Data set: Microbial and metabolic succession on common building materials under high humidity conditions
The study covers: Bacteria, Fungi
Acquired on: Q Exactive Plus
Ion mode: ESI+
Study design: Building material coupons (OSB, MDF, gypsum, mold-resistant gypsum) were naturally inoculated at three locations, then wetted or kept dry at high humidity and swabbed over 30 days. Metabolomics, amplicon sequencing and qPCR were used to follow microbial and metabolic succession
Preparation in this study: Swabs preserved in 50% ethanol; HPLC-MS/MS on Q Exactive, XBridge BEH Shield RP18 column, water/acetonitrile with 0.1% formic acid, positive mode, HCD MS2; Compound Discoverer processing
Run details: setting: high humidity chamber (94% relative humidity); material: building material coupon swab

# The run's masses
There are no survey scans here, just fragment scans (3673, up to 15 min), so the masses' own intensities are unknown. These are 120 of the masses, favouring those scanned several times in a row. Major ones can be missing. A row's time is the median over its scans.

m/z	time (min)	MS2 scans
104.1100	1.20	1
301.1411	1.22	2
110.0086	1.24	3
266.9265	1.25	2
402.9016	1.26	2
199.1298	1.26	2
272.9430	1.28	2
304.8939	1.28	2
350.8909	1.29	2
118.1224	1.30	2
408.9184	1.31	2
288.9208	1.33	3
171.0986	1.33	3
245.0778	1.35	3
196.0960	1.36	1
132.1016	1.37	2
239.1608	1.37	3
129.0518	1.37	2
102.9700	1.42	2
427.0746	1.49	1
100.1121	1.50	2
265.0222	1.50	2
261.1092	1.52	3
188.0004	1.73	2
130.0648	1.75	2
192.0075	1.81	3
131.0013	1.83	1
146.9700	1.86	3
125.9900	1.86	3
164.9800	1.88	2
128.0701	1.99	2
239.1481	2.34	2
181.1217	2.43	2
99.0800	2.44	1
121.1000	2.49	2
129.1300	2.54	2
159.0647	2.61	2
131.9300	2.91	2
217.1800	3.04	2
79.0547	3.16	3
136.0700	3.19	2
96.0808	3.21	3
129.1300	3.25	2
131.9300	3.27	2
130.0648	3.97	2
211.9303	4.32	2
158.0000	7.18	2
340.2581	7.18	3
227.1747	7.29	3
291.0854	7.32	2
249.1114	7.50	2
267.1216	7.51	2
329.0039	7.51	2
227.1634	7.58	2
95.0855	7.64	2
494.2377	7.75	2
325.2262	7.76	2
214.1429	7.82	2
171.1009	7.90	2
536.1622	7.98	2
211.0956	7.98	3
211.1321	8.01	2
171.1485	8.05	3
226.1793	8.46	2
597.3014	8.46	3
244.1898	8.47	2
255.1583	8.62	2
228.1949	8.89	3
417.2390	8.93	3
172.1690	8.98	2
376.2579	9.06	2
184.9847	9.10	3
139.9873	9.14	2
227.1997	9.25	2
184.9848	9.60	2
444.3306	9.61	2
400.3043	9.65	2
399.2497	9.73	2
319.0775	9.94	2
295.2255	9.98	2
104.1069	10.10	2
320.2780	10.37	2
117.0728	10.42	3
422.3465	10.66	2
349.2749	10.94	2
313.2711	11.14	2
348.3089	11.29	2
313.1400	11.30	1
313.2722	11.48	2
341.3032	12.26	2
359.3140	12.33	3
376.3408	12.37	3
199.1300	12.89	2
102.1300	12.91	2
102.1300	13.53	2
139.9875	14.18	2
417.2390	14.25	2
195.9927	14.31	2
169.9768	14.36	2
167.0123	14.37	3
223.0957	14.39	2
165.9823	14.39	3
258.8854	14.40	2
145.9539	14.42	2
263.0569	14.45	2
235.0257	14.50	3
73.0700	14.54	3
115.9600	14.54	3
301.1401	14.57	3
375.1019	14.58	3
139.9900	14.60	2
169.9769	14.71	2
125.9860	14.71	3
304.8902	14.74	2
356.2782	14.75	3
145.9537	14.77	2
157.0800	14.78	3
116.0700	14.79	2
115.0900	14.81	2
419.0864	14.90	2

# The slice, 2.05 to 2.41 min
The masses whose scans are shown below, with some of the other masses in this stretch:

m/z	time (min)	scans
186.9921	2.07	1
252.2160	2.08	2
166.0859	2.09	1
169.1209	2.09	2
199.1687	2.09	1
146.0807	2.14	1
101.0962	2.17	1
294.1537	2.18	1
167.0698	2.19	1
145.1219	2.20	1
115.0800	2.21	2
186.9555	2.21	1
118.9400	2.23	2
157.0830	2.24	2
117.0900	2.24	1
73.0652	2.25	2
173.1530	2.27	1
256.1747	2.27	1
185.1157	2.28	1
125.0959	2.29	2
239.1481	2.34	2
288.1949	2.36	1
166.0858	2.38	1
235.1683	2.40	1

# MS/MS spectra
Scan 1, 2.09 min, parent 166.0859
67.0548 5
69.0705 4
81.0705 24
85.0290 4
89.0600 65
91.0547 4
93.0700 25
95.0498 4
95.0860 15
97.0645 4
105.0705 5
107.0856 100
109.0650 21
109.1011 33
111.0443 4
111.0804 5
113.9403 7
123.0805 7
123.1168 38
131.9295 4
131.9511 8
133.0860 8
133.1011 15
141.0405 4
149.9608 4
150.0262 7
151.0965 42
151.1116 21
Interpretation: The ion is C9H12NO2+.
Peak formulas, by exact mass:
123.0805 C8H11O+ loss of HNCO
111.0804 C7H11O+ loss of C2HNO
111.0443 C6H7O2+ loss of C3H5N
109.0650 C7H9O+ loss of C2H3NO
107.0856 C8H11+ loss of CHNO2
105.0705 C8H9+ loss of CH3NO2
95.0860 C7H11+ loss of C2HNO2
93.0700 C7H9+ loss of C2H3NO2
91.0547 C7H7+ loss of C2H5NO2
85.0290 C4H5O2+ loss of C5H7N
81.0705 C6H9+ loss of C3H3NO2
67.0548 C5H7+ loss of C4H5NO2

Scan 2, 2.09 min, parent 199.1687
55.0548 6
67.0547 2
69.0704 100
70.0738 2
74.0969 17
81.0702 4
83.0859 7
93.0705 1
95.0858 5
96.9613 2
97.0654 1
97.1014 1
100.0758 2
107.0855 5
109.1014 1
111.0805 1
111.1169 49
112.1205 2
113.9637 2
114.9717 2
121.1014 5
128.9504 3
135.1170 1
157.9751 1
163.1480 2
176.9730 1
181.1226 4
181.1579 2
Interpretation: The ion is C12H23O2+.
Peak formulas, by exact mass:
121.1014 C9H13+
111.1169 C8H15+ loss of C4H8O2
107.0855 C8H11+
95.0858 C7H11+ loss of C5H12O2
83.0859 C6H11+ loss of C6H12O2
69.0704 C5H9+ loss of C7H14O2
55.0548 C4H7+ loss of C8H16O2

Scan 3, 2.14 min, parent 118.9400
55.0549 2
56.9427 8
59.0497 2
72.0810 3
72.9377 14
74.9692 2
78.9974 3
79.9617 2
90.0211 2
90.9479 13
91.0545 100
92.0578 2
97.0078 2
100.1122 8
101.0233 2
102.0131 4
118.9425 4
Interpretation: Not annotated.

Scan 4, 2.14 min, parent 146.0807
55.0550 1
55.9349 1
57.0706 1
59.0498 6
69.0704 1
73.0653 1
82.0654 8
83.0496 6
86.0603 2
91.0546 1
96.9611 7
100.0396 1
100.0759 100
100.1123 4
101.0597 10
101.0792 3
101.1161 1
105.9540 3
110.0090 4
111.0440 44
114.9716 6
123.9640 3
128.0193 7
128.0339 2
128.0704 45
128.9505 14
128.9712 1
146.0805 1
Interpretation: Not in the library, but it fragments like adipic acid (O=C(O)CCCCC(=O)O) offset by -0.9840 = +HN -O. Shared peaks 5, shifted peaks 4. Formula C6H11NO3, [M+H]+. Likely change: O replaced by NH (such as acid to amide). The scaffold is a hypothesis.
Peak formulas, by exact mass:
146.0805 precursor
128.0704 C6H10NO2+ loss of H2O
111.0440 C6H7O2+ loss of H2O + NH3
101.0597 C5H9O2+ loss of CH3NO
100.0759 C5H10NO+ loss of CH2O2
86.0603 C4H8NO+ loss of C2H4O2
83.0496 C5H7O+ loss of CH5NO2
82.0654 C5H8N+ loss of CH2O2 + H2O
73.0653 C4H9O+ loss of C2H3NO2
59.0498 C3H7O+ loss of C3H5NO2
55.0550 C4H7+ loss of C2H5NO3

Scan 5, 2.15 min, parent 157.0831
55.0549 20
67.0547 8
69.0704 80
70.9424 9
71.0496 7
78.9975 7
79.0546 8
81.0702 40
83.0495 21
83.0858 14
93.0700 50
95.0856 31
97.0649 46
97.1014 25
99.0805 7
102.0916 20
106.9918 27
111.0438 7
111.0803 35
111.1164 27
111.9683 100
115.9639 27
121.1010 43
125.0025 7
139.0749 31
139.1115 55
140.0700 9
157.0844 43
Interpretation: Tentative composition C6H14NaO3+. A better scan would help confirm this. Some main peaks are unassigned, so the spectrum may be mixed.

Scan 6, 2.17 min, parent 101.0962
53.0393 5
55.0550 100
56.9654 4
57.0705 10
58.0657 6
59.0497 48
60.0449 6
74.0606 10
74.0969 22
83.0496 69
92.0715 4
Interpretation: Likely formula C6H12O ([M+H]+, ion C6H13O+).
Structure candidates for C6H12O [M+H]+, most likely first:
0.46 Methyl isobutyl ketone, CC(=O)CC(C)C
0.54 none of these
Peak formulas, by exact mass:
59.0497 C3H7O+ loss of C3H6
57.0705 C4H9+ loss of C2H4O
55.0550 C4H7+ loss of C2H6O
53.0393 C4H5+

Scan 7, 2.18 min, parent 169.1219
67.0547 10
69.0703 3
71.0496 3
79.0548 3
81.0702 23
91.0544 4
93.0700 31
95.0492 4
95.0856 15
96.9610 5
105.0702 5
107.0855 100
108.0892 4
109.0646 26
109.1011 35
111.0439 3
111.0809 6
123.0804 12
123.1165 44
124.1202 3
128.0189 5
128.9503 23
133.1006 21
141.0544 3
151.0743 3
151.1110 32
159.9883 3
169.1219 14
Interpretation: Likely formula C10H16O2 ([M+H]+, ion C10H17O2+).
Peak formulas, by exact mass:
169.1219 precursor
151.1110 C10H15O+ loss of H2O
133.1006 C10H13+ loss of 2 H2O
123.1165 C9H15+ loss of CH2O2
123.0804 C8H11O+ loss of C2H6O
111.0809 C7H11O+ loss of C3H6O
109.1011 C8H13+ loss of C2H4O2
109.0646 C7H9O+ loss of C3H8O
107.0855 C8H11+ loss of C2H6O2
105.0702 C8H9+
95.0856 C7H11+ loss of C3H6O2
93.0700 C7H9+ loss of C3H8O2
91.0544 C7H7+
81.0702 C6H9+ loss of C4H8O2
67.0547 C5H7+ loss of C5H10O2

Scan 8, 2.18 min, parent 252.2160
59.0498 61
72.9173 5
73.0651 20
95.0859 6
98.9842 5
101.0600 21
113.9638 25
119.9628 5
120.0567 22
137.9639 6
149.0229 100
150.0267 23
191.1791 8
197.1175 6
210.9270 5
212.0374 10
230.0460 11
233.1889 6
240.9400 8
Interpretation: Unknown.

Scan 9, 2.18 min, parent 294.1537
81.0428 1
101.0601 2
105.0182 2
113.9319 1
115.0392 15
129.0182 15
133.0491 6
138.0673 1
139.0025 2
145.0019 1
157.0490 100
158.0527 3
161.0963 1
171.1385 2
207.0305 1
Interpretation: [M+NH4]+ of C12H20O7, probably Triethyl citrate, CCOC(=O)CC(O)(CC(=O)OCC)C(=O)OCC. Likely class: Carboxylic acids and derivatives.
Structure candidates for C12H20O7 [M+NH4]+, most likely first:
0.88 Triethyl citrate, CCOC(=O)CC(O)(CC(=O)OCC)C(=O)OCC
0.12 none of these
Peak formulas, by exact mass:
157.0490 C7H9O4+
133.0491 C5H9O4+ loss of C7H15NO3
129.0182 C5H5O4+
115.0392 C5H7O3+ loss of C7H17NO4

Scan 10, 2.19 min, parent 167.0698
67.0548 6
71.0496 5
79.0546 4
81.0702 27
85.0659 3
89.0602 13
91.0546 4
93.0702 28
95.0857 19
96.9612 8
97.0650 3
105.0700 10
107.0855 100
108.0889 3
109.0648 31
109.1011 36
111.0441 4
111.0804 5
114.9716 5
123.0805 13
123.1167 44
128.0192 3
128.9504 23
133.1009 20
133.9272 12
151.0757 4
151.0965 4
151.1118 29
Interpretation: Likely formula C9H10O3 ([M+H]+, ion C9H11O3+).
Peak formulas, by exact mass:
123.0805 C8H11O+ loss of CO2
111.0804 C7H11O+ loss of C2O2
109.0648 C7H9O+ loss of C2H2O2
105.0700 C8H9+ loss of CH2O3
95.0857 C7H11+ loss of C2O3
93.0702 C7H9+ loss of C2H2O3
91.0546 C7H7+ loss of C2H4O3
81.0702 C6H9+ loss of C3H2O3
71.0496 C4H7O+ loss of C5H4O2
67.0548 C5H7+ loss of C4H4O3

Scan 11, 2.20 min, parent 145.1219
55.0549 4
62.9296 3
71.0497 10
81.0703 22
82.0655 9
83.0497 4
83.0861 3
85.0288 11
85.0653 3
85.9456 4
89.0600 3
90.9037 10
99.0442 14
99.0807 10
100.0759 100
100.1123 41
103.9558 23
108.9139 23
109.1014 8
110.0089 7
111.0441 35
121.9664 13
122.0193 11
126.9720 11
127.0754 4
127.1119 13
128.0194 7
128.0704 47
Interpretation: Likely formula C8H16O2 ([M+H]+, ion C8H17O2+). Some main peaks are unassigned, so the spectrum may be mixed.

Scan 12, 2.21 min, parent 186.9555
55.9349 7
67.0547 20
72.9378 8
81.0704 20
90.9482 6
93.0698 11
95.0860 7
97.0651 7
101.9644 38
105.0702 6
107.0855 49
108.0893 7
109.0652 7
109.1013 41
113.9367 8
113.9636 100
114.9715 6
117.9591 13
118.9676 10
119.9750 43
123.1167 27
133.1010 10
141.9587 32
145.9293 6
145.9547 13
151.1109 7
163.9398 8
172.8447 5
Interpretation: Likely inorganic or metal-containing ion.

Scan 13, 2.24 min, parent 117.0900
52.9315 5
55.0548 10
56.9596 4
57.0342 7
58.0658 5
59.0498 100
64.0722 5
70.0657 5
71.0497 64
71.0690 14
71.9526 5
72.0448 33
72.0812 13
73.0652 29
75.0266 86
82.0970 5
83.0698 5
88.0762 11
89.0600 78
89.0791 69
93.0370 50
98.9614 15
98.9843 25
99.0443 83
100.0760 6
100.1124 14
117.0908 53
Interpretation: The ion is C6H13O2+. Some main peaks are unassigned, so the spectrum may be mixed.

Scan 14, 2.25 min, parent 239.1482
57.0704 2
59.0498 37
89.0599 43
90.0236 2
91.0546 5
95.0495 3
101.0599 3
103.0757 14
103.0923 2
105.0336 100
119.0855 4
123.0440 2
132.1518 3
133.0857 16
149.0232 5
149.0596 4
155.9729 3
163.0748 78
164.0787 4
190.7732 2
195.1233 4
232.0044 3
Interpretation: [M+H]+ of C10H22O6; best candidate, uncertain: pentaethylene glycol, OCCOCCOCCOCCOCCO.
Structure candidates for C10H22O6 [M+H]+, most likely first:
0.52 pentaethylene glycol, OCCOCCOCCOCCOCCO
0.48 none of these
Peak formulas, by exact mass:
195.1233 C8H19O5+ loss of C2H4O
133.0857 C6H13O3+ loss of C4H10O3
105.0336 C7H5O+
103.0757 C5H11O2+ loss of C5H12O4
91.0546 C7H7+
89.0599 C4H9O2+ loss of C6H14O4
59.0498 C3H7O+ loss of C7H16O5

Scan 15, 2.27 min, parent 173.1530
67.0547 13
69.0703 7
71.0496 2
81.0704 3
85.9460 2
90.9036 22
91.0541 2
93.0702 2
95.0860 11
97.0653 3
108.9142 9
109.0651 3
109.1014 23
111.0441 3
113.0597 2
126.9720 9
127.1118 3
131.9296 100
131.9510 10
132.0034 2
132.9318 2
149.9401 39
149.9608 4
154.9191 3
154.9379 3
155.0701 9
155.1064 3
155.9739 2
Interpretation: Likely formula C10H20O2 ([M+H]+, ion C10H21O2+). Some main peaks are unassigned, so the spectrum may be mixed.

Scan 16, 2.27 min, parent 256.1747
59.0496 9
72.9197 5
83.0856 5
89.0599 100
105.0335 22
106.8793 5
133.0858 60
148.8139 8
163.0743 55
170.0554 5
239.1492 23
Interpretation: Comes out with scan 14, and together they fit one molecule, C10H22O6, as [M+H]+ there and [M+NH4]+ here. That would make the ion C10H26NO6+.
Peak formulas, by exact mass:
239.1492 C10H23O6+ loss of NH3
133.0858 C6H13O3+
105.0335 C7H5O+
89.0599 C4H9O2+
83.0856 C6H11+
59.0496 C3H7O+

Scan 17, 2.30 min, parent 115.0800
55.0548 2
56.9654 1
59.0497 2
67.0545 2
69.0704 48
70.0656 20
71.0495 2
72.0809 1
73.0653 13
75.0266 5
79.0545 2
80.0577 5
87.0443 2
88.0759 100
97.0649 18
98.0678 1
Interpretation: No annotation.

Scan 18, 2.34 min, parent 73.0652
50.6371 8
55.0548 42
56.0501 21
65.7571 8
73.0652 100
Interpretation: Likely formula C4H8O ([M+H]+, ion C4H9O+). Likely class: Organooxygen compounds.
Structure candidates for C4H8O [M+H]+, most likely first:
0.12 2-methylpropanal, CC(C)C=O
0.12 Butanone, CCC(C)=O
0.12 Butanal, CCCC=O
0.64 none of these
Peak formulas, by exact mass:
73.0652 precursor
55.0548 C4H7+ loss of H2O

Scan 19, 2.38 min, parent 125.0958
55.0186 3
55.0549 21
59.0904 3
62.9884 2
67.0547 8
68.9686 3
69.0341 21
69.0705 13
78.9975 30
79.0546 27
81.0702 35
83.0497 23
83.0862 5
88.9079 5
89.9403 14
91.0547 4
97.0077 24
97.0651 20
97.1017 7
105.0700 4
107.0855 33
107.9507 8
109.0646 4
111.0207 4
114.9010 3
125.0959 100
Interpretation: The ion is C8H13O+.
Peak formulas, by exact mass:
125.0959 precursor
109.0646 C7H9O+ loss of CH4
107.0855 C8H11+ loss of H2O
97.1017 C7H13+ loss of CO
97.0651 C6H9O+ loss of C2H4
91.0547 C7H7+
83.0862 C6H11+ loss of C2H2O
83.0497 C5H7O+ loss of C3H6
81.0702 C6H9+ loss of C2H4O
79.0546 C6H7+ loss of C2H6O
69.0705 C5H9+ loss of C3H4O
69.0341 C4H5O+ loss of C4H8
67.0547 C5H7+ loss of C3H6O
55.0549 C4H7+ loss of C4H6O
55.0186 C3H3O+ loss of C5H10

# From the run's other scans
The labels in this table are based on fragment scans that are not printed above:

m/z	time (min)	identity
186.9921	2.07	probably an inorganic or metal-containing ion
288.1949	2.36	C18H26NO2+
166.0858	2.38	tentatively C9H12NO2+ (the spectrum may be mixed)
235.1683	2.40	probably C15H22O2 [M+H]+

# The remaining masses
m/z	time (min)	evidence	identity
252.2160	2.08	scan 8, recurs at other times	unassigned (perhaps background, or a peak's tail)
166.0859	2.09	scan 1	C9H12NO2+
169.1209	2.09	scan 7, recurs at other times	probably C10H16O2 [M+H]+ (perhaps background, or a peak's tail)
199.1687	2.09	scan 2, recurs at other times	C12H23O2+ (perhaps background, or a peak's tail)
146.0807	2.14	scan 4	probably C6H11NO3 [M+H]+
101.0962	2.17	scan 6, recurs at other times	probably C6H12O [M+H]+ (perhaps background, or a peak's tail)
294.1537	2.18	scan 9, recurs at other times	likely Triethyl citrate, C12H20O7 [M+NH4]+, usually a lab contaminant (perhaps background, or a peak's tail)
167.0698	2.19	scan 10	probably C9H10O3 [M+H]+
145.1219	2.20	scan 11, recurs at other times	probably C8H16O2 [M+H]+ (the spectrum may be mixed) (perhaps background, or a peak's tail)
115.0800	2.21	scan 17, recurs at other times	unassigned (perhaps background, or a peak's tail)
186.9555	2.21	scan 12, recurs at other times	probably an inorganic or metal-containing ion (perhaps background, or a peak's tail)
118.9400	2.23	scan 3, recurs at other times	unassigned (perhaps background, or a peak's tail)
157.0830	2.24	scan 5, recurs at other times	tentatively C6H14NaO3+ (the spectrum may be mixed) (perhaps background, or a peak's tail)
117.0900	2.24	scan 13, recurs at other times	probably C6H13O2+ (the spectrum may be mixed) (perhaps background, or a peak's tail)
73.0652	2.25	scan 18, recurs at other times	probably C4H8O [M+H]+ (perhaps background, or a peak's tail)
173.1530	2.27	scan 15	probably C10H20O2 [M+H]+ (the spectrum may be mixed)
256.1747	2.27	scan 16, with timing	probably [M+NH4]+ of the molecule that gives 239.1481 (tentatively pentaethylene glycol), usually a lab contaminant
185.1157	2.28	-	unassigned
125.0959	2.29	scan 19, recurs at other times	C8H13O+ (perhaps background, or a peak's tail)
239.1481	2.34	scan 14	tentatively pentaethylene glycol, C10H22O6 [M+H]+, usually a lab contaminant

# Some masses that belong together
- At 2.34 min, 2 masses probably come from one molecule, tentatively pentaethylene glycol (C10H22O6), usually a lab contaminant: 239.1481 [M+H]+ and 256.1747 [M+NH4]+.